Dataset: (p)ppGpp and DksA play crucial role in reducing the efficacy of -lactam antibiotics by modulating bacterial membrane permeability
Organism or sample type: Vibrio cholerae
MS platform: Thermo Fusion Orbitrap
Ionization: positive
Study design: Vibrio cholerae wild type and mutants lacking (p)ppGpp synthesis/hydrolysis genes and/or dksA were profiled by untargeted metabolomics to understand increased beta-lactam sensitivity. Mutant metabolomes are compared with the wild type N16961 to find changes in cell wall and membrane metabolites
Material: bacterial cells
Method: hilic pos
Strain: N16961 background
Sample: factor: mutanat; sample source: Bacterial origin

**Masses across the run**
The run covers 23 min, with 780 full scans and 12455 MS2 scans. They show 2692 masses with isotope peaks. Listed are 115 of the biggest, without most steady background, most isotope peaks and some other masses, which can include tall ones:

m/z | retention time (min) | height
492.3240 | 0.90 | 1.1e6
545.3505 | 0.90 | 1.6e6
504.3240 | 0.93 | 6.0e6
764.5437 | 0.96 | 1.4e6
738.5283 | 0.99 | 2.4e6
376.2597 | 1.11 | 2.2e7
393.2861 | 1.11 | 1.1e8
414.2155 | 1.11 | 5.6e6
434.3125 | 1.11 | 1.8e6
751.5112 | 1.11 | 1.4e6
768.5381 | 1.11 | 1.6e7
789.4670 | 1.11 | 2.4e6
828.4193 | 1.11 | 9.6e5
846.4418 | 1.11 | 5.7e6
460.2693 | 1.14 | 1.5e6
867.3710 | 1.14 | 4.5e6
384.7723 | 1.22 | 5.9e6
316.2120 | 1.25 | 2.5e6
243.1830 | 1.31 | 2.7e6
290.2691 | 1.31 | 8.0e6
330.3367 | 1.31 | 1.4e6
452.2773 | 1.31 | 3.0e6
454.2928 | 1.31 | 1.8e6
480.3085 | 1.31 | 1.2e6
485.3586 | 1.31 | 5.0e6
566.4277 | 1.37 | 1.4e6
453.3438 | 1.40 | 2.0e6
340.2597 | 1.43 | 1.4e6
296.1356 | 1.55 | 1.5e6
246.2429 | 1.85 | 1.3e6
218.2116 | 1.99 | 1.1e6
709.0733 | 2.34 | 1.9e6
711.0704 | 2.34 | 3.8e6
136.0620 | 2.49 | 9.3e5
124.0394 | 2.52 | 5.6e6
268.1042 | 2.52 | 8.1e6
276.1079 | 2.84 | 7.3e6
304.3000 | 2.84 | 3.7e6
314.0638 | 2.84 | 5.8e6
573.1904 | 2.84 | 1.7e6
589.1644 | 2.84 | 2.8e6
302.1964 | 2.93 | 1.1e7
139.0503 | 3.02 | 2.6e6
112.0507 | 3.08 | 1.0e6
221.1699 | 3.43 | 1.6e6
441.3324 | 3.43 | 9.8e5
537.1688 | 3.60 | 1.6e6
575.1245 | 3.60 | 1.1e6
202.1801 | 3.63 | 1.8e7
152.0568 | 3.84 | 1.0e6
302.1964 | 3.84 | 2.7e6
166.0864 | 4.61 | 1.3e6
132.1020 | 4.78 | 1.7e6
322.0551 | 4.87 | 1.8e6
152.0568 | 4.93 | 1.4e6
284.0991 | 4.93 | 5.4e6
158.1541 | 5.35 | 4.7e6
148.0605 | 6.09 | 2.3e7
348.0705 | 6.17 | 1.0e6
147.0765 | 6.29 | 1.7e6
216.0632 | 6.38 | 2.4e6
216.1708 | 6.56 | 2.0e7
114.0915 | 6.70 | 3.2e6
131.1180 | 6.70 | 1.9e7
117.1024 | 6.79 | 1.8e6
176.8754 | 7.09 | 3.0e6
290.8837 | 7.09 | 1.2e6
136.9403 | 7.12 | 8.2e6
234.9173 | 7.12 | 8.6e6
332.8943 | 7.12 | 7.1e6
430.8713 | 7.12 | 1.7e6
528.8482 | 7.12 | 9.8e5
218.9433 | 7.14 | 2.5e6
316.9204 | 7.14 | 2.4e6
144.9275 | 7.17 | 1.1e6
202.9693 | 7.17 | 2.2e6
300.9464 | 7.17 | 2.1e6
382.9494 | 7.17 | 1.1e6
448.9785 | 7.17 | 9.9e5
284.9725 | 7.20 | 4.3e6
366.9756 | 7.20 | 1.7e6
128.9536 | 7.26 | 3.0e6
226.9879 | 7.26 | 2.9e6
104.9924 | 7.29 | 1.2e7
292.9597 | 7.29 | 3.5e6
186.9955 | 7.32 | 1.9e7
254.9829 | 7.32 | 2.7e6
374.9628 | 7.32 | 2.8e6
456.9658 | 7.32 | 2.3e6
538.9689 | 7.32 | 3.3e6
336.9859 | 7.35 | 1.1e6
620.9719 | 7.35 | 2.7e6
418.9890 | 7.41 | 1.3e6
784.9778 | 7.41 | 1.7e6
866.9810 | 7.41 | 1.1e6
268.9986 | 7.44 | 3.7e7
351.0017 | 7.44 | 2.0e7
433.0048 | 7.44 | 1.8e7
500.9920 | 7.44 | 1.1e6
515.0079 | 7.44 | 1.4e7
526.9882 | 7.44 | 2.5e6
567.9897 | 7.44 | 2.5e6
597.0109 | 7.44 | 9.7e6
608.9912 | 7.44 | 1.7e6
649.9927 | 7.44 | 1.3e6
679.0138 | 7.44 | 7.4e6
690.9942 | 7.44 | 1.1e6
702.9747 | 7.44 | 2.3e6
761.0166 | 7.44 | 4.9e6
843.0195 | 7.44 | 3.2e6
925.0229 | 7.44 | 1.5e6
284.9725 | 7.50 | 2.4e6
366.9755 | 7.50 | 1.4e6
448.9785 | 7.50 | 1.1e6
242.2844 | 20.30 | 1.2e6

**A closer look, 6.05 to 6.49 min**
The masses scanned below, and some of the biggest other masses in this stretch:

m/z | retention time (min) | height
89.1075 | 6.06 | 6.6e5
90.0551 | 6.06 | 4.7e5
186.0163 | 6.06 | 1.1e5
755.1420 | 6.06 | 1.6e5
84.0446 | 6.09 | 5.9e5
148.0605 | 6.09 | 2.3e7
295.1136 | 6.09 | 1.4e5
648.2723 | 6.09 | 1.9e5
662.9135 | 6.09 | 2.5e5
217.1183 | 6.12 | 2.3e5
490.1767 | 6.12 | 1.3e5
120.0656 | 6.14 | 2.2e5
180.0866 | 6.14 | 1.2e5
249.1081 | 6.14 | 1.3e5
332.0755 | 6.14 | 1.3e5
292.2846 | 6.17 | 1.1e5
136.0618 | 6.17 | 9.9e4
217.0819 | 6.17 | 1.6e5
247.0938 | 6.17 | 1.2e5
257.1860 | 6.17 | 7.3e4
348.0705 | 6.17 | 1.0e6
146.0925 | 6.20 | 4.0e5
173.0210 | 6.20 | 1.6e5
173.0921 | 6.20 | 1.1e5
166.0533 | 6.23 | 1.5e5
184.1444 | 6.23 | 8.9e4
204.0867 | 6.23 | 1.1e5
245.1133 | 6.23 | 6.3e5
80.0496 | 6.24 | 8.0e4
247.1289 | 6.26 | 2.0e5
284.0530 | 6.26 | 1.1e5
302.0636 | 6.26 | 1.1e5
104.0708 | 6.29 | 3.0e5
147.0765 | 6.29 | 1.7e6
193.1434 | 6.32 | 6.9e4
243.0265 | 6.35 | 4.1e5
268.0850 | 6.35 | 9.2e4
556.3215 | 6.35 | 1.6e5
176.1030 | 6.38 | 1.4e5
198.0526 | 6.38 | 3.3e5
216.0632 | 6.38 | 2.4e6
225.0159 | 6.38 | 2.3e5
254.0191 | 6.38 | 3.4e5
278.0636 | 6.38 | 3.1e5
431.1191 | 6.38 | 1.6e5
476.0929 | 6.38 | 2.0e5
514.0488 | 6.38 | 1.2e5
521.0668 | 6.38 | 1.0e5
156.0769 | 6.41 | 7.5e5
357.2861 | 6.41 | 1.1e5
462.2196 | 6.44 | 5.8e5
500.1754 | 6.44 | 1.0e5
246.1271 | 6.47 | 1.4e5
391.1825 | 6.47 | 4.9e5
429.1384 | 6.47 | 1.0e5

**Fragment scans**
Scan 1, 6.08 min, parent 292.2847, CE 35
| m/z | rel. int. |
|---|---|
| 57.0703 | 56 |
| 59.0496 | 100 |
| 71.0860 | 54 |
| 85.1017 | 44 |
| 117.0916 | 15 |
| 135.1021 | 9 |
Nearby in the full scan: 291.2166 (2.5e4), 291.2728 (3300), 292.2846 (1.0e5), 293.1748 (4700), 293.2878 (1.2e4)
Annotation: C16H38NO3+; most likely C16H34O3 as [M+NH4]+. No structure assigned.
Peaks: 135.1021 C6H15O3+; 117.0916 C6H13O2+; 85.1017 C6H13+; 71.0860 C5H11+; 59.0496 C3H7O+; 57.0703 C4H9+

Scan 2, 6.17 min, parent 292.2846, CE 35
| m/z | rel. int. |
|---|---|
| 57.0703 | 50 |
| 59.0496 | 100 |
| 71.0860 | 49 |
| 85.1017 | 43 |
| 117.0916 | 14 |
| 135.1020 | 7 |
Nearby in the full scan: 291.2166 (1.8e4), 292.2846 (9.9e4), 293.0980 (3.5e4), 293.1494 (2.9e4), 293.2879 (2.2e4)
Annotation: C16H38NO3+; most likely C16H34O3 as [M+NH4]+. No structure assigned.
Peaks: 135.1020 C6H15O3+; 117.0916 C6H13O2+; 85.1017 C6H13+; 71.0860 C5H11+; 59.0496 C3H7O+; 57.0703 C4H9+

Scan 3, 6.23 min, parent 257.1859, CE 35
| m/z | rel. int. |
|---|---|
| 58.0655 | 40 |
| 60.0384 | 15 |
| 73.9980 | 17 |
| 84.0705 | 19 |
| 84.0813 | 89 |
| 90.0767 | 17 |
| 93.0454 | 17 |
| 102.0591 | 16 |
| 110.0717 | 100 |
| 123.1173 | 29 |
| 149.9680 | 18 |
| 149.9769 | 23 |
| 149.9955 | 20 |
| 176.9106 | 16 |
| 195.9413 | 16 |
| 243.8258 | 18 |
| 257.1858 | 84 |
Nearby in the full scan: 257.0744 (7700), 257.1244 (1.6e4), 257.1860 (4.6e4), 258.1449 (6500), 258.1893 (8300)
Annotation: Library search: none. No formula scored well.

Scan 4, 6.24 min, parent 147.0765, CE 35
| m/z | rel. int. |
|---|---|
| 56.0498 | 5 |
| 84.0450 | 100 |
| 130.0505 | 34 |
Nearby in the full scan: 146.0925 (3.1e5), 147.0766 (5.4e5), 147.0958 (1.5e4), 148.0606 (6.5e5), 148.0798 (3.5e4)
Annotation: [M+H]+ of Glutamine (C5H10N2O3); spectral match. N=C(O)CCC(N)C(=O)O Isomers are not excluded.
Peaks: 130.0505 C5H8NO3+; 84.0450 C4H6NO+; 56.0498 C3H6N+

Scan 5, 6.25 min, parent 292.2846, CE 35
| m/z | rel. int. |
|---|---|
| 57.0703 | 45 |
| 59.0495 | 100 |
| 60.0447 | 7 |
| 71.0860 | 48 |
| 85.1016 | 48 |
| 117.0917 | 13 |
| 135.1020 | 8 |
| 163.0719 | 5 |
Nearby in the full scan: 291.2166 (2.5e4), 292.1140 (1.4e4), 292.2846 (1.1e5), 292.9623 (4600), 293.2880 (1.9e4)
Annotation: C16H38NO3+; most likely C16H34O3 as [M+NH4]+. No structure assigned.
Peaks: 135.1020 C6H15O3+; 117.0917 C6H13O2+; 85.1016 C6H13+; 71.0860 C5H11+; 59.0495 C3H7O+; 57.0703 C4H9+

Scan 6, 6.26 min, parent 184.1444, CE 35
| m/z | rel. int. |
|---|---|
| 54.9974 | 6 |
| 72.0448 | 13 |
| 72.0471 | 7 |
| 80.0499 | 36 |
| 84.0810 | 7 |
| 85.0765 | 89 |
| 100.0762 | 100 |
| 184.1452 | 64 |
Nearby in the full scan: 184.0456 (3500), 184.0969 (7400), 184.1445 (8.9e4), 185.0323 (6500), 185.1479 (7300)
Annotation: C9H18N3O+; most likely C9H17N3O as [M+H]+. No structure assigned.
Peaks: 184.1452 precursor; 100.0762 C5H10NO+; 85.0765 C4H9N2+; 84.0810 C5H10N+; 80.0499 C5H6N+; 72.0448 C3H6NO+

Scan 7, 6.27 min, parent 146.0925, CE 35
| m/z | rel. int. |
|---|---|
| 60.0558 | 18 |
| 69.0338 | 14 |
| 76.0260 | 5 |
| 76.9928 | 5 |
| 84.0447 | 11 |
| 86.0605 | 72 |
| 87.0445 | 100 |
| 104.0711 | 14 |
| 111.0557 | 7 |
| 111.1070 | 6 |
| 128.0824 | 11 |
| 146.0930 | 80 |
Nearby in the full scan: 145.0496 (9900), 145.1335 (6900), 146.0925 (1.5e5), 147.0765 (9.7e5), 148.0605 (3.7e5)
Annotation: Putatively 4-guanidinobutanoic acid (C5H11N3O2, [M+H]+): N=C(N)NCCCC(=O)O.
Peaks: 146.0930 precursor; 128.0824 C5H10N3O+; 111.0557 C5H7N2O+; 104.0711 C4H10NO2+; 87.0445 C4H7O2+; 86.0605 C4H8NO+; 69.0338 C4H5O+

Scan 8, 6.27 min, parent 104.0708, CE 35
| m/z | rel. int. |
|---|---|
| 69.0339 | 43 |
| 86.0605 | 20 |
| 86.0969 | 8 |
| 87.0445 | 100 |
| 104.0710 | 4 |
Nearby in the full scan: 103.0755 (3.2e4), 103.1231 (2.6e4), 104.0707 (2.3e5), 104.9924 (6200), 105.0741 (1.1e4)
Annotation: The ion is C4H10NO2+.
Peaks: 104.0710 precursor; 87.0445 C4H7O2+; 86.0605 C4H8NO+; 69.0339 C4H5O+

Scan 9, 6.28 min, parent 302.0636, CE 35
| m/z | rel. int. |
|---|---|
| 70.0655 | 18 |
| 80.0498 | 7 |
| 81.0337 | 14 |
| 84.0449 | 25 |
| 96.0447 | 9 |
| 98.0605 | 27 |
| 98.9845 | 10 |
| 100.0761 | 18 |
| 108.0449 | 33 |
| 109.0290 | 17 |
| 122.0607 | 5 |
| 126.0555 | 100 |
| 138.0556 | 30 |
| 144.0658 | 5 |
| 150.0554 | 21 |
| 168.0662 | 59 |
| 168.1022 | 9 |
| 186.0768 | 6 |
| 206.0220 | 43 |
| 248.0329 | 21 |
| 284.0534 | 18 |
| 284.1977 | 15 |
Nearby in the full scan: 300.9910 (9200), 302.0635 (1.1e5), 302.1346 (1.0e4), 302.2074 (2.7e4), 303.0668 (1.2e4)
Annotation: Likely N-Acetyl-D-Glucosamine 6-Phosphate, CC(=O)NC1C(O)OC(COP(=O)(O)O)C(O)C1O (C8H16NO9P, [M+H]+).
Peaks: 284.0534 C8H15NO8P+; 248.0329 C8H11NO6P+; 206.0220 C6H9NO5P+; 150.0554 C8H8NO2+; 144.0658 C6H10NO3+; 138.0556 C7H8NO2+; 126.0555 C6H8NO2+; 122.0607 C7H8NO+; 109.0290 C6H5O2+; 108.0449 C6H6NO+; 100.0761 C5H10NO+; 98.9845 H4O4P+; 98.0605 C5H8NO+; 96.0447 C5H6NO+; 84.0449 C4H6NO+; 81.0337 C5H5O+; 80.0498 C5H6N+; 70.0655 C4H8N+
Chance of each structure for C8H16NO9P [M+H]+: N-Acetyl-D-Glucosamine 6-Phosphate, CC(=O)NC1C(O)OC(COP(=O)(O)O)C(O)C1O: 0.71; CC(=O)NC(C=O)C(O)C(O)C(O)COP(=O)(O)O: 0.03; none of these: 0.26

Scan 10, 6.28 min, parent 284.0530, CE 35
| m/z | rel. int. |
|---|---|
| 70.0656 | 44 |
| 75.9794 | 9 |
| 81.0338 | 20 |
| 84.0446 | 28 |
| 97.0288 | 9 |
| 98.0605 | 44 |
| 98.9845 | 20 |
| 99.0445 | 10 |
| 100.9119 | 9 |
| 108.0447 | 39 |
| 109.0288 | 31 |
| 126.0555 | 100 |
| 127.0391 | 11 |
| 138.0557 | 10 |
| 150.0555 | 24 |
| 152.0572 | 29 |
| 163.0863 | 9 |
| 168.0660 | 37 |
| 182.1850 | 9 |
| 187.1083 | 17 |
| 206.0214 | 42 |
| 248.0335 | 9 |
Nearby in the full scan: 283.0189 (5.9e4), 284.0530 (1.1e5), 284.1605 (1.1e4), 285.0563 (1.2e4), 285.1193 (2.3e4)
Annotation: Comes out with scan 9, and the two masses fit one molecule, C8H16NO9P, as [M+H]+ there and [M+H-H2O]+ here. Likely N-Acetyl-D-Glucosamine 6-Phosphate, CC(=O)NC1C(O)OC(COP(=O)(O)O)C(O)C1O (C8H16NO9P, [M+H-H2O]+).
Peaks: 248.0335 C8H11NO6P+; 206.0214 C6H9NO5P+; 150.0555 C8H8NO2+; 138.0557 C7H8NO2+; 127.0391 C6H7O3+; 126.0555 C6H8NO2+; 109.0288 C6H5O2+; 108.0447 C6H6NO+; 99.0445 C5H7O2+; 98.9845 H4O4P+; 98.0605 C5H8NO+; 97.0288 C5H5O2+; 84.0446 C4H6NO+; 81.0338 C5H5O+; 70.0656 C4H8N+
Chance of each structure for C8H16NO9P [M+H-H2O]+: N-Acetyl-D-Glucosamine 6-Phosphate, CC(=O)NC1C(O)OC(COP(=O)(O)O)C(O)C1O: 0.73; none of these: 0.27

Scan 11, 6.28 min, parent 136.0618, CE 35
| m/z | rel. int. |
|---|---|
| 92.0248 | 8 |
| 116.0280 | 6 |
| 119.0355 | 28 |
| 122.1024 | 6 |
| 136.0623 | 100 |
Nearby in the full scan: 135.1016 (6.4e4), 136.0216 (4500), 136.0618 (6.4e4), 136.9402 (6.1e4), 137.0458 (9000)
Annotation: The ion is C5H6N5+. Possibly formed in the source.
Peaks: 136.0623 precursor; 119.0355 C5H3N4+; 92.0248 C4H2N3+

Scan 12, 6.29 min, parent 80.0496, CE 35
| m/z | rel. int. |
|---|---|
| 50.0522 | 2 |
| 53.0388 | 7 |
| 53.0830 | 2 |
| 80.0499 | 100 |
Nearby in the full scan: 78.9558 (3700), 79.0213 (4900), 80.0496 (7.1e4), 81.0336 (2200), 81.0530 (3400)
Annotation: The ion is C5H6N+.
Peaks: 80.0499 precursor; 53.0388 C4H5+

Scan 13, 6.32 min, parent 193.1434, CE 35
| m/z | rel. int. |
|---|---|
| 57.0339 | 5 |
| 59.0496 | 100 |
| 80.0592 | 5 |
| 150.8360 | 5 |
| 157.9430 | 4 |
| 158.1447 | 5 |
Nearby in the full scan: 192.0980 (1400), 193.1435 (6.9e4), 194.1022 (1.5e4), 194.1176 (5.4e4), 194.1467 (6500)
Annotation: The ion is C9H21O4+.
Peaks: 59.0496 C3H7O+; 57.0339 C3H5O+
Chance of each structure for C9H20O4 [M+H]+: 2-[2-(2-hydroxypropoxy)propoxy]propan-1-ol, CC(O)COC(C)COC(C)CO: 0.26; 1-[2-(2-hydroxypropoxy)propoxy]propan-2-ol, CC(O)COCC(C)OCC(C)O: 0.03; CC(CO)OCCCOCCCO (in silico): 0.03; none of these: 0.68

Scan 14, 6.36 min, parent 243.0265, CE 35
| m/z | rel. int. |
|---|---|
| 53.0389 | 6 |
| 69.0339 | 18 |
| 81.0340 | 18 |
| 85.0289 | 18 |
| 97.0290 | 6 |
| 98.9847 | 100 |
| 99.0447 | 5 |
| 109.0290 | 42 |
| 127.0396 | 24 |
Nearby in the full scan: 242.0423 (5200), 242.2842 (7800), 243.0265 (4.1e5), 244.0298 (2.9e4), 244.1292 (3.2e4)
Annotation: The ion is C6H12O8P+.
Peaks: 127.0396 C6H7O3+; 109.0290 C6H5O2+; 99.0447 C5H7O2+; 98.9847 H4O4P+; 97.0290 C5H5O2+; 85.0289 C4H5O2+; 81.0340 C5H5O+; 69.0339 C4H5O+; 53.0389 C4H5+

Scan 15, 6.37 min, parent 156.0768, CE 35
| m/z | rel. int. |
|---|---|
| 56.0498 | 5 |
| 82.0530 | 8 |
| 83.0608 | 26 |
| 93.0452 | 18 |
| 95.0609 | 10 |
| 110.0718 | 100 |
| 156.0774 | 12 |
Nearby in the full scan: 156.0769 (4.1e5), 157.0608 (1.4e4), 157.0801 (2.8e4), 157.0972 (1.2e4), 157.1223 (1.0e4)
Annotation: Level 2: histidine | C6H9N3O2 | [M+H]+ | NC(Cc1cnc[nH]1)C(=O)O.
Peaks: 156.0774 precursor; 110.0718 C5H8N3+ histidine immonium; 95.0609 C5H7N2+; 93.0452 C5H5N2+; 83.0608 C4H7N2+; 56.0498 C3H6N+

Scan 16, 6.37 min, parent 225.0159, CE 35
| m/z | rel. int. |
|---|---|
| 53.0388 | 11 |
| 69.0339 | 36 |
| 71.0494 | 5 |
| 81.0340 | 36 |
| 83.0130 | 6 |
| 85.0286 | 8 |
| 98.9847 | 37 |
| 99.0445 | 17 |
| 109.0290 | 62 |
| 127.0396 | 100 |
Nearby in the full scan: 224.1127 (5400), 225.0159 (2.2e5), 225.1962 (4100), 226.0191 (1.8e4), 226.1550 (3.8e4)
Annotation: The ion is C6H10O7P+.
Peaks: 127.0396 C6H7O3+; 109.0290 C6H5O2+; 99.0445 C5H7O2+; 98.9847 H4O4P+; 85.0286 C4H5O2+; 83.0130 C4H3O2+; 81.0340 C5H5O+; 71.0494 C4H7O+; 69.0339 C4H5O+; 53.0388 C4H5+

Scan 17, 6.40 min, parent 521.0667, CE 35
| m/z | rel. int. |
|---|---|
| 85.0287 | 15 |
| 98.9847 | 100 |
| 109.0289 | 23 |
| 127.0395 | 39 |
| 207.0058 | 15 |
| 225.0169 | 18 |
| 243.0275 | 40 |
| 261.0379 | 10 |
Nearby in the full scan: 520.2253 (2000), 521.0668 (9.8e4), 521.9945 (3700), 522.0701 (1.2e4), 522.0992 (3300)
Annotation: The ion is C12H27O18P2+. Likely class: Organooxygen compounds.
Peaks: 261.0379 C6H14O9P+; 243.0275 C6H12O8P+; 225.0169 C6H10O7P+; 207.0058 C6H8O6P+; 127.0395 C6H7O3+; 109.0289 C6H5O2+; 98.9847 H4O4P+; 85.0287 C4H5O2+

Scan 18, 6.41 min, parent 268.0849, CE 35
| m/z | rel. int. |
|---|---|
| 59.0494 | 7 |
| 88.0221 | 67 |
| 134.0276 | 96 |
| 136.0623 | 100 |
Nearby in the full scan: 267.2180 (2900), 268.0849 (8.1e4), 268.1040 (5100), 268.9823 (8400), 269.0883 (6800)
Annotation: Tentative composition C9H18NO6S+.
Peaks: 134.0276 C4H8NO2S+; 88.0221 C3H6NS+; 59.0494 C3H7O+

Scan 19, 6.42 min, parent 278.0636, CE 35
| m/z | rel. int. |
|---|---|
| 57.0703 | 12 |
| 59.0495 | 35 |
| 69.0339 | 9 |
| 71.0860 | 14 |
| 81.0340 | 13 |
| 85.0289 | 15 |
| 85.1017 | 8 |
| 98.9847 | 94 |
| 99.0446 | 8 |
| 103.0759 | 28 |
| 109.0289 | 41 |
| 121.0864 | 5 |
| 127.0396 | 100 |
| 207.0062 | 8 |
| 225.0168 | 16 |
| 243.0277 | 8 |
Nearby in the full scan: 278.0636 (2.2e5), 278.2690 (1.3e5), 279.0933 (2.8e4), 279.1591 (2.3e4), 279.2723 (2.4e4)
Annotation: C6H17NO9P+; most likely C6H13O9P as [M+NH4]+. No structure assigned.
Peaks: 243.0277 C6H12O8P+; 225.0168 C6H10O7P+; 207.0062 C6H8O6P+; 127.0396 C6H7O3+; 121.0864 C5H13O3+; 109.0289 C6H5O2+; 103.0759 C5H11O2+; 99.0446 C5H7O2+; 98.9847 H4O4P+; 85.1017 C6H13+; 85.0289 C4H5O2+; 81.0340 C5H5O+; 71.0860 C5H11+; 69.0339 C4H5O+; 59.0495 C3H7O+; 57.0703 C4H9+
Chance of each structure for C6H13O9P [M+NH4]+: Glucose 6-phosphate, O=P(O)(O)OCC1OC(O)C(O)C(O)C1O: 0.46; none of these: 0.54

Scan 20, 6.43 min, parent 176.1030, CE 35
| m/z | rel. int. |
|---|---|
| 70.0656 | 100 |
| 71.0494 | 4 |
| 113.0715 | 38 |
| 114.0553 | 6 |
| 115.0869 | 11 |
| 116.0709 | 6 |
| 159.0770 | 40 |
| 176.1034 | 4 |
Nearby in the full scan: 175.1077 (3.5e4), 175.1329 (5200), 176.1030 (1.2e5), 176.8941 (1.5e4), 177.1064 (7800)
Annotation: [M+H]+ of Citrulline (C6H13N3O3); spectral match. NC(=O)NCCCC(N)C(=O)O.
Peaks: 176.1034 precursor; 159.0770 C6H11N2O3+; 116.0709 C5H10NO2+; 115.0869 C5H11N2O+; 114.0553 C5H8NO2+; 113.0715 C5H9N2O+; 70.0656 C4H8N+

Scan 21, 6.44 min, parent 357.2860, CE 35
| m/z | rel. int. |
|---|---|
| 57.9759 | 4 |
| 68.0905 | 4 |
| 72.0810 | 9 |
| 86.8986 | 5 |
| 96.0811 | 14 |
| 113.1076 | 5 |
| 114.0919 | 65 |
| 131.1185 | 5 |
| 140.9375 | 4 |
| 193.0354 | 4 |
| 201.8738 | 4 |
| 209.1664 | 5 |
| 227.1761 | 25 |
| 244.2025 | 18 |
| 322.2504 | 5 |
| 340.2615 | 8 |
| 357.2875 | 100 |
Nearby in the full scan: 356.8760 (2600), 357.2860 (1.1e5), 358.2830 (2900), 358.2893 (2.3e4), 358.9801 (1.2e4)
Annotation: C18H37N4O3+; most likely C18H36N4O3 as [M+H]+. No structure assigned.
Peaks: 357.2875 precursor; 340.2615 C18H34N3O3+; 322.2504 C18H32N3O2+; 244.2025 C12H26N3O2+; 227.1761 C12H23N2O2+; 209.1664 C12H21N2O+; 131.1185 C6H15N2O+; 114.0919 C6H12NO+; 113.1076 C6H13N2+; 96.0811 C6H10N+; 72.0810 C4H10N+
Chance of each structure for C18H36N4O3 [M+H]+: NCCCCCC(=O)NCCCCCC(=O)NCCCCCC(N)=O (in silico): 0.21; none of these: 0.79

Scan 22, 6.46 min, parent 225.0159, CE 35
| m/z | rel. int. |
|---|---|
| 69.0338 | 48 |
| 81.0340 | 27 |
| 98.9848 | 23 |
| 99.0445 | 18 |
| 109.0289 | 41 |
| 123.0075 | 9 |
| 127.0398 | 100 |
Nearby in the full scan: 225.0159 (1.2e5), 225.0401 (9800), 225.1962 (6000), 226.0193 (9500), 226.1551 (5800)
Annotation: Appears at about the same time as scan 19, and the two masses fit one molecule, C6H13O9P, as [M+NH4]+ there and [M+H-2H2O]+ here. So this ion is probably C6H10O7P+.
Peaks: 127.0398 C6H7O3+; 109.0289 C6H5O2+; 99.0445 C5H7O2+; 98.9848 H4O4P+; 81.0340 C5H5O+; 69.0338 C4H5O+

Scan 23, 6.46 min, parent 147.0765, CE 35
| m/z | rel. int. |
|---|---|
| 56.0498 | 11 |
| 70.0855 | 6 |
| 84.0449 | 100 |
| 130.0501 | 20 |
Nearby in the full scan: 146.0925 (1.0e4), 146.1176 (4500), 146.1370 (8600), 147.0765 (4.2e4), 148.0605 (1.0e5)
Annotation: The ion is C5H11N2O3+. Likely class: Carboxylic acids and derivatives. Possibly formed in the source.
Peaks: 130.0501 C5H8NO3+; 84.0449 C4H6NO+; 56.0498 C3H6N+

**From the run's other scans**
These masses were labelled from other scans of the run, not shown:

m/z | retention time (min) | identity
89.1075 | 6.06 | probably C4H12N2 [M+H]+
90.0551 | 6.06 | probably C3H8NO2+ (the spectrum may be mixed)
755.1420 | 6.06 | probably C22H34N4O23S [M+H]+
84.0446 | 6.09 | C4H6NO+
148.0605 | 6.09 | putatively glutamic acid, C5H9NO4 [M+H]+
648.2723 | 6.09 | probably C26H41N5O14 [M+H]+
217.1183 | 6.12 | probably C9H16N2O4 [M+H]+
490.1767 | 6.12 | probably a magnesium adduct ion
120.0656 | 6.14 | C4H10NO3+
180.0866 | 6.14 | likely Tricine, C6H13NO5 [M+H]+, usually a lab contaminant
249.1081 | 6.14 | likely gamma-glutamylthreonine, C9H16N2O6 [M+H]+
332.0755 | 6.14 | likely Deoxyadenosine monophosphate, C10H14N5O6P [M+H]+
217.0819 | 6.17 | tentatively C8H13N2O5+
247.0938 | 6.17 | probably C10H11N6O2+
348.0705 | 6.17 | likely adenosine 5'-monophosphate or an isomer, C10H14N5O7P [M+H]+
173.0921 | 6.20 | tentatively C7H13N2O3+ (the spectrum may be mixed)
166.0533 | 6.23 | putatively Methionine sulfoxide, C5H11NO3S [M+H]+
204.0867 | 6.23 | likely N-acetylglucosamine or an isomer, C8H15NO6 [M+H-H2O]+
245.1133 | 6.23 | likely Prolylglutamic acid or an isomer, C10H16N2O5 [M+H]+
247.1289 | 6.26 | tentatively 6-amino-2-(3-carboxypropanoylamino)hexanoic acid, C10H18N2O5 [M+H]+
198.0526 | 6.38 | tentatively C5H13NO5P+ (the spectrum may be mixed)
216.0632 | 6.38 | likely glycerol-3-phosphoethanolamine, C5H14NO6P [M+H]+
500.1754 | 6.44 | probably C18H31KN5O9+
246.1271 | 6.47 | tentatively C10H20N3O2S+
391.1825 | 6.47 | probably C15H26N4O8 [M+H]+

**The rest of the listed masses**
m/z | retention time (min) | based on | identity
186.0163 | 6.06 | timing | probably [M+K]+ of the molecule that gives 148.0605 (putatively glutamic acid)
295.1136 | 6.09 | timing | probably [2M+H]+ of the molecule that gives 148.0605 (putatively glutamic acid)
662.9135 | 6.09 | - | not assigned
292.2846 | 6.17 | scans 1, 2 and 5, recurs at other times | probably C16H34O3 [M+NH4]+ (perhaps background, or a peak's tail)
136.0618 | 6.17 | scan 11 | C5H6N5+
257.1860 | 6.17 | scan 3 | not assigned
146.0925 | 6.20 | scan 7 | putatively 4-guanidinobutanoic acid, C5H11N3O2 [M+H]+
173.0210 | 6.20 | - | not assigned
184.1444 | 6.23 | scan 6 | probably C9H17N3O [M+H]+
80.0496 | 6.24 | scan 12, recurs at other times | C5H6N+ (perhaps background, or a peak's tail)
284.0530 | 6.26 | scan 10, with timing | probably [M+H-H2O]+ of the molecule that gives 302.0636 (likely N-Acetyl-D-Glucosamine 6-Phosphate)
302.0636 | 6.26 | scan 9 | likely N-Acetyl-D-Glucosamine 6-Phosphate, C8H16NO9P [M+H]+
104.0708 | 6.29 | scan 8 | C4H10NO2+
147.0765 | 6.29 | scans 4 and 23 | putatively Glutamine, C5H10N2O3 [M+H]+
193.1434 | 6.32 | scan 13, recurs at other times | C9H21O4+ (perhaps background, or a peak's tail)
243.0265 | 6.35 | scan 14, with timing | probably [M+H-H2O]+ of the molecule that gives 278.0636 (C6H13O9P)
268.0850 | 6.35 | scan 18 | tentatively C9H18NO6S+
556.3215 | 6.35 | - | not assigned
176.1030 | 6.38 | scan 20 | putatively Citrulline, C6H13N3O3 [M+H]+
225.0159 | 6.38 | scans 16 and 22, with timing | probably [M+H-2H2O]+ of the molecule that gives 278.0636 (C6H13O9P)
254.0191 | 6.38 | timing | probably [M+K]+ of the molecule that gives 216.0632 (likely glycerol-3-phosphoethanolamine)
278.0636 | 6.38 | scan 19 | probably C6H13O9P [M+NH4]+
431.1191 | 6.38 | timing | probably [2M+H]+ of the molecule that gives 216.0632 (likely glycerol-3-phosphoethanolamine)
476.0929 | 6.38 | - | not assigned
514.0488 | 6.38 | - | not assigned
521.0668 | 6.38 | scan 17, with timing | probably [2M+H]+ of the molecule that gives 278.0636 (C6H13O9P)
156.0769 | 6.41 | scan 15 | putatively histidine, C6H9N3O2 [M+H]+
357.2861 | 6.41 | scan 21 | probably C18H36N4O3 [M+H]+
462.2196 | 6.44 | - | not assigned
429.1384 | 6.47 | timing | probably [M+K]+ of the molecule that gives 391.1825 (C15H26N4O8)

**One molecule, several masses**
- At 6.09 min, 3 masses probably come from one molecule, putatively glutamic acid (C5H9NO4): 148.0605 [M+H]+, 186.0163 [M+K]+ and 295.1136 [2M+H]+.
- At 6.26 min, 2 masses probably come from one molecule, likely N-Acetyl-D-Glucosamine 6-Phosphate (C8H16NO9P): 302.0636 [M+H]+ and 284.0530 [M+H-H2O]+.
- At 6.38 min, 3 masses probably come from one molecule, likely glycerol-3-phosphoethanolamine (C5H14NO6P): 216.0632 [M+H]+, 254.0191 [M+K]+ and 431.1191 [2M+H]+.
- At 6.38 min, 4 masses probably come from one molecule, C6H13O9P: 278.0636 [M+NH4]+, 243.0265 [M+H-H2O]+, 225.0159 [M+H-2H2O]+ and 521.0668 [2M+H]+.
- At 6.47 min, 2 masses probably come from one molecule, C15H26N4O8: 391.1825 [M+H]+ and 429.1384 [M+K]+.